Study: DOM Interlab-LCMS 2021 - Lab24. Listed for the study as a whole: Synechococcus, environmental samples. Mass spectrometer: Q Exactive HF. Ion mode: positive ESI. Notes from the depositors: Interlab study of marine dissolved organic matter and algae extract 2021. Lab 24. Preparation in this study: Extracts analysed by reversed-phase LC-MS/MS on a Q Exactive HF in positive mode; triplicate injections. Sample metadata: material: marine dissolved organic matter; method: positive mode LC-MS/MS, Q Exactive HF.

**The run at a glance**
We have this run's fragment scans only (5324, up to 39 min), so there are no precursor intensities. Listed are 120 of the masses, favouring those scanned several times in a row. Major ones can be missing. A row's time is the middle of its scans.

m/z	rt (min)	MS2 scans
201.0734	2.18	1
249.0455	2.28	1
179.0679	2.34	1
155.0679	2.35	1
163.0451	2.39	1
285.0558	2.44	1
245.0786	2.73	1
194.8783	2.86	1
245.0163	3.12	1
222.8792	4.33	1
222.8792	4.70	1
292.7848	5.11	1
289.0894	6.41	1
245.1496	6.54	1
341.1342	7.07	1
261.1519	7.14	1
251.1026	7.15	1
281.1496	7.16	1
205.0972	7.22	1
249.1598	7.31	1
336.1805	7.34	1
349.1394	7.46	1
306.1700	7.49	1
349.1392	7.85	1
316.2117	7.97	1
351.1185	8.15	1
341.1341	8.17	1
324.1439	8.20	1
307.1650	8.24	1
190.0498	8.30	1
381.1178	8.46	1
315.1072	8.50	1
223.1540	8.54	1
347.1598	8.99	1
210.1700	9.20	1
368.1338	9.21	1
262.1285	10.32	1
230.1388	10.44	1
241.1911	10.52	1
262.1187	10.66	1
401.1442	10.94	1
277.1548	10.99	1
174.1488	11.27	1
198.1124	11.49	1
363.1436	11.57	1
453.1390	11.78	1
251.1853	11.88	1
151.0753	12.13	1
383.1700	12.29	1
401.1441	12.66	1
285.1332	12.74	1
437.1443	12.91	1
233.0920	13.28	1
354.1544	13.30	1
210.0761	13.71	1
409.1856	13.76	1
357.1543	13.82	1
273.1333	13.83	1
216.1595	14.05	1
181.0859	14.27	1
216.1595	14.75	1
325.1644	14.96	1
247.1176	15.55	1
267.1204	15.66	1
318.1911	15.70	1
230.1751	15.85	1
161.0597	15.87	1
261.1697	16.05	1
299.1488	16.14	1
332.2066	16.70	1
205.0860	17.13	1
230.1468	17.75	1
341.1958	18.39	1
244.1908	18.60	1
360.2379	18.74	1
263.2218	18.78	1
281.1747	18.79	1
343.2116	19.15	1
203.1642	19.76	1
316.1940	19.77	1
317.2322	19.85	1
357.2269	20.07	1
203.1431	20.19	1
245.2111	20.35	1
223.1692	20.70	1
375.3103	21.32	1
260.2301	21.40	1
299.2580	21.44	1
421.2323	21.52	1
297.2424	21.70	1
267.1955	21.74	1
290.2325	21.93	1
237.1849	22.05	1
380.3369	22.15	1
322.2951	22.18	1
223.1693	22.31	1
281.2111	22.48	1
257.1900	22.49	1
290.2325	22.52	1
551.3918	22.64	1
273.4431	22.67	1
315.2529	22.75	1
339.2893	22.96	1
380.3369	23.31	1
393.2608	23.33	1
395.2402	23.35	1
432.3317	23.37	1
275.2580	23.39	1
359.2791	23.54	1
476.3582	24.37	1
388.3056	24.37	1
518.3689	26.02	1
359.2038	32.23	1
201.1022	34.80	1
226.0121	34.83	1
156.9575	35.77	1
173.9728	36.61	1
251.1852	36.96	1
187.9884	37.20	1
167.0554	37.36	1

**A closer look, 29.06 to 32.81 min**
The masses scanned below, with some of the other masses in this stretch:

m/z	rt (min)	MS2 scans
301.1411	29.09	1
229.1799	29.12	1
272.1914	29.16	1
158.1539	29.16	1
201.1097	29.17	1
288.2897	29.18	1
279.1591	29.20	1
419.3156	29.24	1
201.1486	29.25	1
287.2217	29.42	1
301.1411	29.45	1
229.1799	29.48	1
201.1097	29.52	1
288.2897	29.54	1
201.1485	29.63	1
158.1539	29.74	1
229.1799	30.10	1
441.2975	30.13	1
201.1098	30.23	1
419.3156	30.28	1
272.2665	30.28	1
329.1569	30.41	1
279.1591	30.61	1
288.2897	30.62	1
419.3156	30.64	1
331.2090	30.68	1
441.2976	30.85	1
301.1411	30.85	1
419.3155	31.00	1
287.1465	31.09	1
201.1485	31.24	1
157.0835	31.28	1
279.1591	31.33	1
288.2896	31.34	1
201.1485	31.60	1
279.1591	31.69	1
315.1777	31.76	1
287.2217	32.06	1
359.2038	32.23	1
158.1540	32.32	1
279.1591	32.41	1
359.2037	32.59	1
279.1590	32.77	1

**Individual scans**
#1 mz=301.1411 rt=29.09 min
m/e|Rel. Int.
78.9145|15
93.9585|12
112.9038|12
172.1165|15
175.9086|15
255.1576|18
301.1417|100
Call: Ion formula C16H22NaO4+; adduct and structure open. Another ion of the same compound would help confirm this.

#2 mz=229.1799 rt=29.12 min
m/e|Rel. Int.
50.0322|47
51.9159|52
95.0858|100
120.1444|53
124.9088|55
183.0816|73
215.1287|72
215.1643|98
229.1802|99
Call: Ion C13H25O3+, likely [M+H]+ of C13H24O3; structure open.

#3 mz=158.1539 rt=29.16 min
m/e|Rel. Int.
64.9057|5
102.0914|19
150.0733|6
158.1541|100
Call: Ion C9H20NO+, likely [M+H]+ of C9H19NO; structure open.
Fragment ions: 102.0914 C5H12NO+ loss of C4H8; 158.1541 precursor

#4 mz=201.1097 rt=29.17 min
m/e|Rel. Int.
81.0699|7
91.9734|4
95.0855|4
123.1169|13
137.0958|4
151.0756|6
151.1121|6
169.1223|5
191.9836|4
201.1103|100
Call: Not annotated.

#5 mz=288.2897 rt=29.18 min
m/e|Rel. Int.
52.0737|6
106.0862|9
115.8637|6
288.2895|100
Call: Ion formula C17H38NO2+; adduct and structure open.

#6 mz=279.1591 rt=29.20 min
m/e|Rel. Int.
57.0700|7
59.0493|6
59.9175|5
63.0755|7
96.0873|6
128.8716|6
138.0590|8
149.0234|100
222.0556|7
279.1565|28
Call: Ion C16H23O4+, likely [M+H]+ of C16H22O4; structure open. Likely class: Benzene and substituted derivatives.
Fragment ions: 57.0700 C4H9+; 59.0493 C3H7O+; 149.0234 C8H5O3+; 279.1565 precursor

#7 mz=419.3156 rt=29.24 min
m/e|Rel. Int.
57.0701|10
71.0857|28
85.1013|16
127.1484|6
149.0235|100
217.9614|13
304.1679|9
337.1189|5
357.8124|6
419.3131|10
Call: Candidate ion formulas, none certain: C26H43O4+ 0.82. If C26H43O4+: assigned ions: 149.0235 C8H5O3+, 127.1484 C9H19+, 85.1013 C6H13+, 71.0857 C5H11+, 57.0701 C4H9+. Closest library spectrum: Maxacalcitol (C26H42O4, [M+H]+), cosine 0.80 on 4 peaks; too weak to name it.

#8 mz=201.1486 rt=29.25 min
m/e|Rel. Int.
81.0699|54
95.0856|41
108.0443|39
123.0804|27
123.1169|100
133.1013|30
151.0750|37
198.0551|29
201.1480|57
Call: Ion C11H21O3+, likely [M+H]+ of C11H20O3; structure open.
Fragment ions: 81.0699 C6H9+; 95.0856 C7H11+; 123.0804 C8H11O+; 123.1169 C9H15+ loss of C2H6O3; 133.1013 C10H13+; 201.1480 precursor

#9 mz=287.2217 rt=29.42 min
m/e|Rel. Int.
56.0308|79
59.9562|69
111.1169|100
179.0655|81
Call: Ion C16H31O4+, likely [M+H]+ of C16H30O4; structure open.

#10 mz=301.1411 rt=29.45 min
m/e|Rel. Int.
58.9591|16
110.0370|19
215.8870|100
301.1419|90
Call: Ion formula C16H22NaO4+; adduct and structure open. Another ion of the same compound would help confirm this.

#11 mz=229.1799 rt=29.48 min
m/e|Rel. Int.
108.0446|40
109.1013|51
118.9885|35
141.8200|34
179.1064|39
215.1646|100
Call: Ion C13H25O3+, likely [M+H]+ of C13H24O3; structure open. This scan alone may not settle the call.
Fragment ions: 109.1013 C8H13+; 215.1646 C12H23O3+ loss of CH2
Structure candidates for C13H24O3 [M+H]+, most likely first: 0.18 CC1CCC(C(C)C)C2(C1)OCC(CO)O2; 0.82 none of these

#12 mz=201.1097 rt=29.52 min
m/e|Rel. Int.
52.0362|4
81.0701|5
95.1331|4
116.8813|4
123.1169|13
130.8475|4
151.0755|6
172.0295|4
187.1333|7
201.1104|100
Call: Best ion formula, uncertain: C8H18NaO4+. This spectrum alone may not be enough to confirm it.

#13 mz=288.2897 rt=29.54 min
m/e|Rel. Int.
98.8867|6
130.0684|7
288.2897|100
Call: Best ion formula, uncertain: C17H38NO2+. This scan alone may not settle the call.

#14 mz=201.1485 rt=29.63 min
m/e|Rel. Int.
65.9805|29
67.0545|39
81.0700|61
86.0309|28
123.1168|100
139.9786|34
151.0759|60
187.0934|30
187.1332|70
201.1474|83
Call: Ion C11H21O3+, likely [M+H]+ of C11H20O3; structure open.
Fragment ions: 67.0545 C5H7+; 81.0700 C6H9+; 123.1168 C9H15+ loss of C2H6O3; 187.1332 C10H19O3+ loss of CH2; 201.1474 precursor

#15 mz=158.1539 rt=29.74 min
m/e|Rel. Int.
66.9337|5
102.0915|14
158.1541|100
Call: Ion C9H20NO+, likely [M+H]+ of C9H19NO; structure open. This scan alone may not settle the call.
Fragment ions: 102.0915 C5H12NO+ loss of C4H8; 158.1541 precursor

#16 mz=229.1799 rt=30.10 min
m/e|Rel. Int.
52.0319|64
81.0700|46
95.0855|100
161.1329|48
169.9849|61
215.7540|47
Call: Ion C13H25O3+, likely [M+H]+ of C13H24O3; structure open.
Fragment ions: 81.0700 C6H9+; 95.0855 C7H11+; 161.1329 C12H17+

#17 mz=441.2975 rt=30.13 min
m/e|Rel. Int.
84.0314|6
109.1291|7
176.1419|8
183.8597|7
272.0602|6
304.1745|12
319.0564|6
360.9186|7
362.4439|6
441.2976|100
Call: Ion formula C26H42NaO4+; adduct and structure open. Another ion of the same compound would help confirm this.

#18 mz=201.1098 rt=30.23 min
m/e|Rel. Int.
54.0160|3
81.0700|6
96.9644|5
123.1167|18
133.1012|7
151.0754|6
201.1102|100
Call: No annotation.

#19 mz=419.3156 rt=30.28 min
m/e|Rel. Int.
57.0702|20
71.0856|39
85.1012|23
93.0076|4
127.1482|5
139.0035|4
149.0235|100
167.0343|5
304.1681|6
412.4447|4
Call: Candidate ion formulas, none certain: C26H43O4+ 0.81. The first would be C26H42O4 as [M+H]+. If C26H43O4+: peaks explained: 167.0343 C8H7O4+, 149.0235 C8H5O3+, 127.1482 C9H19+, 85.1012 C6H13+, 71.0856 C5H11+, 57.0702 C4H9+.

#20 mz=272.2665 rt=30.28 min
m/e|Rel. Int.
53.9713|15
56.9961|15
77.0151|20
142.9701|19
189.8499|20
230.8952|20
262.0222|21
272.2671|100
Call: Best ion formula, uncertain: C17H35O2+. The selected precursor is its M+1 isotope peak.

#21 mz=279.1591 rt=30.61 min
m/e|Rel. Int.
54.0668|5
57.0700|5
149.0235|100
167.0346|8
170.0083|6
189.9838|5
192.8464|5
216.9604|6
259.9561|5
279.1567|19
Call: Ion C16H23O4+, likely [M+H]+ of C16H22O4; structure open. Likely class: Benzene and substituted derivatives.
Fragment ions: 57.0700 C4H9+; 149.0235 C8H5O3+; 167.0346 C8H7O4+; 279.1567 precursor
Structure candidates for C16H22O4 [M+H]+, most likely first: 0.17 Dibutyl phthalate, CCCCOC(=O)c1ccccc1C(=O)OCCCC; 0.13 Diisobutyl phthalate, CC(C)COC(=O)c1ccccc1C(=O)OCC(C)C; 0.10 Octyl hydrogen phthalate, CCCCCCCCOC(=O)c1ccccc1C(=O)O; 0.60 none of these

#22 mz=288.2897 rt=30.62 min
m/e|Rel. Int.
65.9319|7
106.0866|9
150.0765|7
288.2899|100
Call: Ion formula C17H38NO2+; adduct and structure open.

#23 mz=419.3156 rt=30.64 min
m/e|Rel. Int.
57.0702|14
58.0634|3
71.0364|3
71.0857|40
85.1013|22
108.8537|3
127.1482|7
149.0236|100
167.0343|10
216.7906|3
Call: Level 4: C26H43O4+.
Fragment ions: 57.0702 C4H9+; 71.0857 C5H11+; 85.1013 C6H13+; 127.1482 C9H19+; 149.0236 C8H5O3+; 167.0343 C8H7O4+

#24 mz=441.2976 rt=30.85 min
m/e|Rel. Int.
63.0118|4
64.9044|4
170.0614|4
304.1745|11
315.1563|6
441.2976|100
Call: Ion formula C26H42NaO4+; adduct and structure open. Another ion of the same compound would help confirm this.

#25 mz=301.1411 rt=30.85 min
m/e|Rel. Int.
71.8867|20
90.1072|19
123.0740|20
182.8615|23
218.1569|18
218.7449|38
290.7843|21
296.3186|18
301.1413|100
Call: Ion formula C16H22NaO4+; adduct and structure open. Another ion of the same compound would help confirm this.

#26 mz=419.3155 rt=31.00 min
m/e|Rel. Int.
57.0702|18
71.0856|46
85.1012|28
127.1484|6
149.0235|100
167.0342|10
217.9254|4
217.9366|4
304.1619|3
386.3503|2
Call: Precursor ion composition C26H43O4+; no structure assigned.
Fragment ions: 57.0702 C4H9+; 71.0856 C5H11+; 85.1012 C6H13+; 127.1484 C9H19+; 149.0235 C8H5O3+; 167.0342 C8H7O4+

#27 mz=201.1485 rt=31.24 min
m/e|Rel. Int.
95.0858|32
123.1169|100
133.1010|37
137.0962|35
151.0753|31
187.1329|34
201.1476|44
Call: Ion C11H21O3+, likely [M+H]+ of C11H20O3; structure open.
Fragment ions: 95.0858 C7H11+; 123.1169 C9H15+ loss of C2H6O3; 133.1010 C10H13+; 137.0962 C9H13O+; 187.1329 C10H19O3+ loss of CH2; 201.1476 precursor

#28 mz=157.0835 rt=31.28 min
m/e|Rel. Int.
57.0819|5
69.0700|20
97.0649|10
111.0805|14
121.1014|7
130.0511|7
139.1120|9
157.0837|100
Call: Best ion formula, uncertain: C6H14NaO3+. This spectrum alone may not be enough to confirm it.

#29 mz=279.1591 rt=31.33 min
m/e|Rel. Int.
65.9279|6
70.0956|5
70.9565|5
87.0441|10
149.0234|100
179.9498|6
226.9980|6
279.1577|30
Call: Ion C16H23O4+, likely [M+H]+ of C16H22O4; structure open. Likely class: Benzene and substituted derivatives.
Fragment ions: 87.0441 C4H7O2+; 149.0234 C8H5O3+; 279.1577 precursor
Structure candidates for C16H22O4 [M+H]+, most likely first: 0.13 Dibutyl phthalate, CCCCOC(=O)c1ccccc1C(=O)OCCCC; 0.04 Octyl hydrogen phthalate, CCCCCCCCOC(=O)c1ccccc1C(=O)O; 0.04 Diisobutyl phthalate, CC(C)COC(=O)c1ccccc1C(=O)OCC(C)C; 0.79 none of these

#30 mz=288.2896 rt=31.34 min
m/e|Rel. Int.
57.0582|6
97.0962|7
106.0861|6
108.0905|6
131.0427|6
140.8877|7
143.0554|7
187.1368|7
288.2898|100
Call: Best ion formula, uncertain: C17H38NO2+.

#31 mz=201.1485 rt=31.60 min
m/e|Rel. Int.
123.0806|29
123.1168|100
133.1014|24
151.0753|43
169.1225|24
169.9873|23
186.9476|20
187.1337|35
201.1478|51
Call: Ion C11H21O3+, likely [M+H]+ of C11H20O3; structure open.
Fragment ions: 123.0806 C8H11O+; 123.1168 C9H15+ loss of C2H6O3; 133.1014 C10H13+; 169.1225 C10H17O2+ loss of CH4O; 187.1337 C10H19O3+ loss of CH2; 201.1478 precursor

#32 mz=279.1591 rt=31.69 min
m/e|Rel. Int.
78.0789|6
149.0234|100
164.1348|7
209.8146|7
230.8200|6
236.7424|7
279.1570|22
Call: Ion C16H23O4+, likely [M+H]+ of C16H22O4; structure open. Likely class: Benzene and substituted derivatives.
Fragment ions: 149.0234 C8H5O3+; 279.1570 precursor
Structure candidates for C16H22O4 [M+H]+, most likely first: 0.15 Dibutyl phthalate, CCCCOC(=O)c1ccccc1C(=O)OCCCC; 0.06 Octyl hydrogen phthalate, CCCCCCCCOC(=O)c1ccccc1C(=O)O; 0.05 Diisobutyl phthalate, CC(C)COC(=O)c1ccccc1C(=O)OCC(C)C; 0.74 none of these

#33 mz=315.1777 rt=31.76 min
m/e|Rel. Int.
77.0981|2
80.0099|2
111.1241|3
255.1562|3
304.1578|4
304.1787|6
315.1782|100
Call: Best ion formula, uncertain: C14H28NaO6+.

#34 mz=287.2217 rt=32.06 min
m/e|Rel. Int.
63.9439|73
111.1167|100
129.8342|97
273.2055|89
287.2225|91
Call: Ion C16H31O4+, likely [M+H]+ of C16H30O4; structure open.
Fragment ions: 111.1167 C8H15+; 273.2055 C15H29O4+ loss of CH2; 287.2225 precursor
Structure candidates for C16H30O4 [M+H]+, most likely first: 0.26 2,2,4-Trimethyl-1,3-pentadienol diisobutyrate, CC(C)C(=O)OCC(C)(C)C(OC(=O)C(C)C)C(C)C; 0.04 2,4,4-trimethylpentane-1,3-diyl bis(2-methylpropanoate), CC(C)C(=O)OCC(C)C(OC(=O)C(C)C)C(C)(C)C; 0.70 none of these

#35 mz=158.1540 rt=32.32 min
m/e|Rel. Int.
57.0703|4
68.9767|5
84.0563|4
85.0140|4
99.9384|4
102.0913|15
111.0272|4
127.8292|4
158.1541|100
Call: Ion C9H20NO+, likely [M+H]+ of C9H19NO; structure open.
Fragment ions: 57.0703 C4H9+; 102.0913 C5H12NO+ loss of C4H8; 158.1541 precursor
Structure candidates for C9H19NO [M+H]+, most likely first: 0.23 N,N-dibutylformamide, CCCCN(C=O)CCCC; 0.04 N-tert-butyl-2,2-dimethylpropanamide, CC(C)(C)NC(=O)C(C)(C)C; 0.73 none of these

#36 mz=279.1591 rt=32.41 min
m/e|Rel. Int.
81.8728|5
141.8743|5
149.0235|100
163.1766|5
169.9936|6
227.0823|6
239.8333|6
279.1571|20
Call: Ion C16H23O4+, likely [M+H]+ of C16H22O4; structure open. Likely class: Benzene and substituted derivatives.
Fragment ions: 149.0235 C8H5O3+; 279.1571 precursor
Structure candidates for C16H22O4 [M+H]+, most likely first: 0.13 Dibutyl phthalate, CCCCOC(=O)c1ccccc1C(=O)OCCCC; 0.05 Octyl hydrogen phthalate, CCCCCCCCOC(=O)c1ccccc1C(=O)O; 0.05 Diisobutyl phthalate, CC(C)COC(=O)c1ccccc1C(=O)OCC(C)C; 0.77 none of these

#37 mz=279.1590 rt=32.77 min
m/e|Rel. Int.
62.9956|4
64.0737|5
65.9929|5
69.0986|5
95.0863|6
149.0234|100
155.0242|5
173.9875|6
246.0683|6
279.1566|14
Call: Ion C16H23O4+, likely [M+H]+ of C16H22O4; structure open. Likely class: Benzene and substituted derivatives.
Fragment ions: 95.0863 C7H11+; 149.0234 C8H5O3+; 279.1566 precursor
Structure candidates for C16H22O4 [M+H]+, most likely first: 0.28 Dibutyl phthalate, CCCCOC(=O)c1ccccc1C(=O)OCCCC; 0.05 Octyl hydrogen phthalate, CCCCCCCCOC(=O)c1ccccc1C(=O)O; 0.04 Diisobutyl phthalate, CC(C)COC(=O)c1ccccc1C(=O)OCC(C)C; 0.63 none of these

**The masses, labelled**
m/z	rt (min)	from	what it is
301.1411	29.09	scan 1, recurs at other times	probably C16H22NaO4+ (perhaps background, or a peak's tail)
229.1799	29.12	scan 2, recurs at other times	probably C13H24O3 [M+H]+ (perhaps background, or a peak's tail)
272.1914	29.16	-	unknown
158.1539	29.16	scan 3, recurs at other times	probably C9H19NO [M+H]+ (perhaps background, or a peak's tail)
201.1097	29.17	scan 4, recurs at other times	unknown (perhaps background, or a peak's tail)
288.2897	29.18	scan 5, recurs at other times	probably C17H38NO2+ (perhaps background, or a peak's tail)
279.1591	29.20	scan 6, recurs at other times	probably C16H22O4 [M+H]+ (perhaps background, or a peak's tail)
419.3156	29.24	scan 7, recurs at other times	unknown (perhaps background, or a peak's tail)
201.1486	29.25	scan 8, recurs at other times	probably C11H20O3 [M+H]+ (perhaps background, or a peak's tail)
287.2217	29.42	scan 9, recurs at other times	probably C16H30O4 [M+H]+ (perhaps background, or a peak's tail)
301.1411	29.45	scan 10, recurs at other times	probably C16H22NaO4+ (perhaps background, or a peak's tail)
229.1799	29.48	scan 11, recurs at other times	probably C13H24O3 [M+H]+ (perhaps background, or a peak's tail)
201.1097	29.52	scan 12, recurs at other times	tentatively C8H18NaO4+ (perhaps background, or a peak's tail)
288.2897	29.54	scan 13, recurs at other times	tentatively C17H38NO2+ (perhaps background, or a peak's tail)
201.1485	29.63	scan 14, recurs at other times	probably C11H20O3 [M+H]+ (perhaps background, or a peak's tail)
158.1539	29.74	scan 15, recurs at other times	probably C9H19NO [M+H]+ (perhaps background, or a peak's tail)
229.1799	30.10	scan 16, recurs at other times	probably C13H24O3 [M+H]+ (perhaps background, or a peak's tail)
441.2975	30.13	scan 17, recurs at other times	probably C26H42NaO4+ (perhaps background, or a peak's tail)
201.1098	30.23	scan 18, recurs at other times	unknown (perhaps background, or a peak's tail)
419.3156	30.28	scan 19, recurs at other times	unknown (perhaps background, or a peak's tail)
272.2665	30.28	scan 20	perhaps an isotope peak of C17H35O2+
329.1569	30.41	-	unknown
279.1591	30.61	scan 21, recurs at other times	probably C16H22O4 [M+H]+ (perhaps background, or a peak's tail)
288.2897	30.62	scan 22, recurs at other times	probably C17H38NO2+ (perhaps background, or a peak's tail)
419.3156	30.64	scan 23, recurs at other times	C26H43O4+ (perhaps background, or a peak's tail)
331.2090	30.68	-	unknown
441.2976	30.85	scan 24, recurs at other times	probably C26H42NaO4+ (perhaps background, or a peak's tail)
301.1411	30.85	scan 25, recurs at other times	probably C16H22NaO4+ (perhaps background, or a peak's tail)
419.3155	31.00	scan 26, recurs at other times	C26H43O4+ (perhaps background, or a peak's tail)
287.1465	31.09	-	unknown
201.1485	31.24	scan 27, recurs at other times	probably C11H20O3 [M+H]+ (perhaps background, or a peak's tail)
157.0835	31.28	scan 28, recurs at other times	tentatively C6H14NaO3+ (perhaps background, or a peak's tail)
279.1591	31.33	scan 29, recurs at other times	probably C16H22O4 [M+H]+ (perhaps background, or a peak's tail)
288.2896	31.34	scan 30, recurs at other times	tentatively C17H38NO2+ (perhaps background, or a peak's tail)
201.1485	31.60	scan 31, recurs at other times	probably C11H20O3 [M+H]+ (perhaps background, or a peak's tail)
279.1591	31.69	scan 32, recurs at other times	probably C16H22O4 [M+H]+ (perhaps background, or a peak's tail)
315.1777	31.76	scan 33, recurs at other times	tentatively C14H28NaO6+ (perhaps background, or a peak's tail)
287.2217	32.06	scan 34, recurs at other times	probably C16H30O4 [M+H]+ (perhaps background, or a peak's tail)
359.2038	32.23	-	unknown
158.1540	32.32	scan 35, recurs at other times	probably C9H19NO [M+H]+ (perhaps background, or a peak's tail)
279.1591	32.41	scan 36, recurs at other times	probably C16H22O4 [M+H]+ (perhaps background, or a peak's tail)
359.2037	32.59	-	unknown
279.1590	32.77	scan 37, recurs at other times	probably C16H22O4 [M+H]+ (perhaps background, or a peak's tail)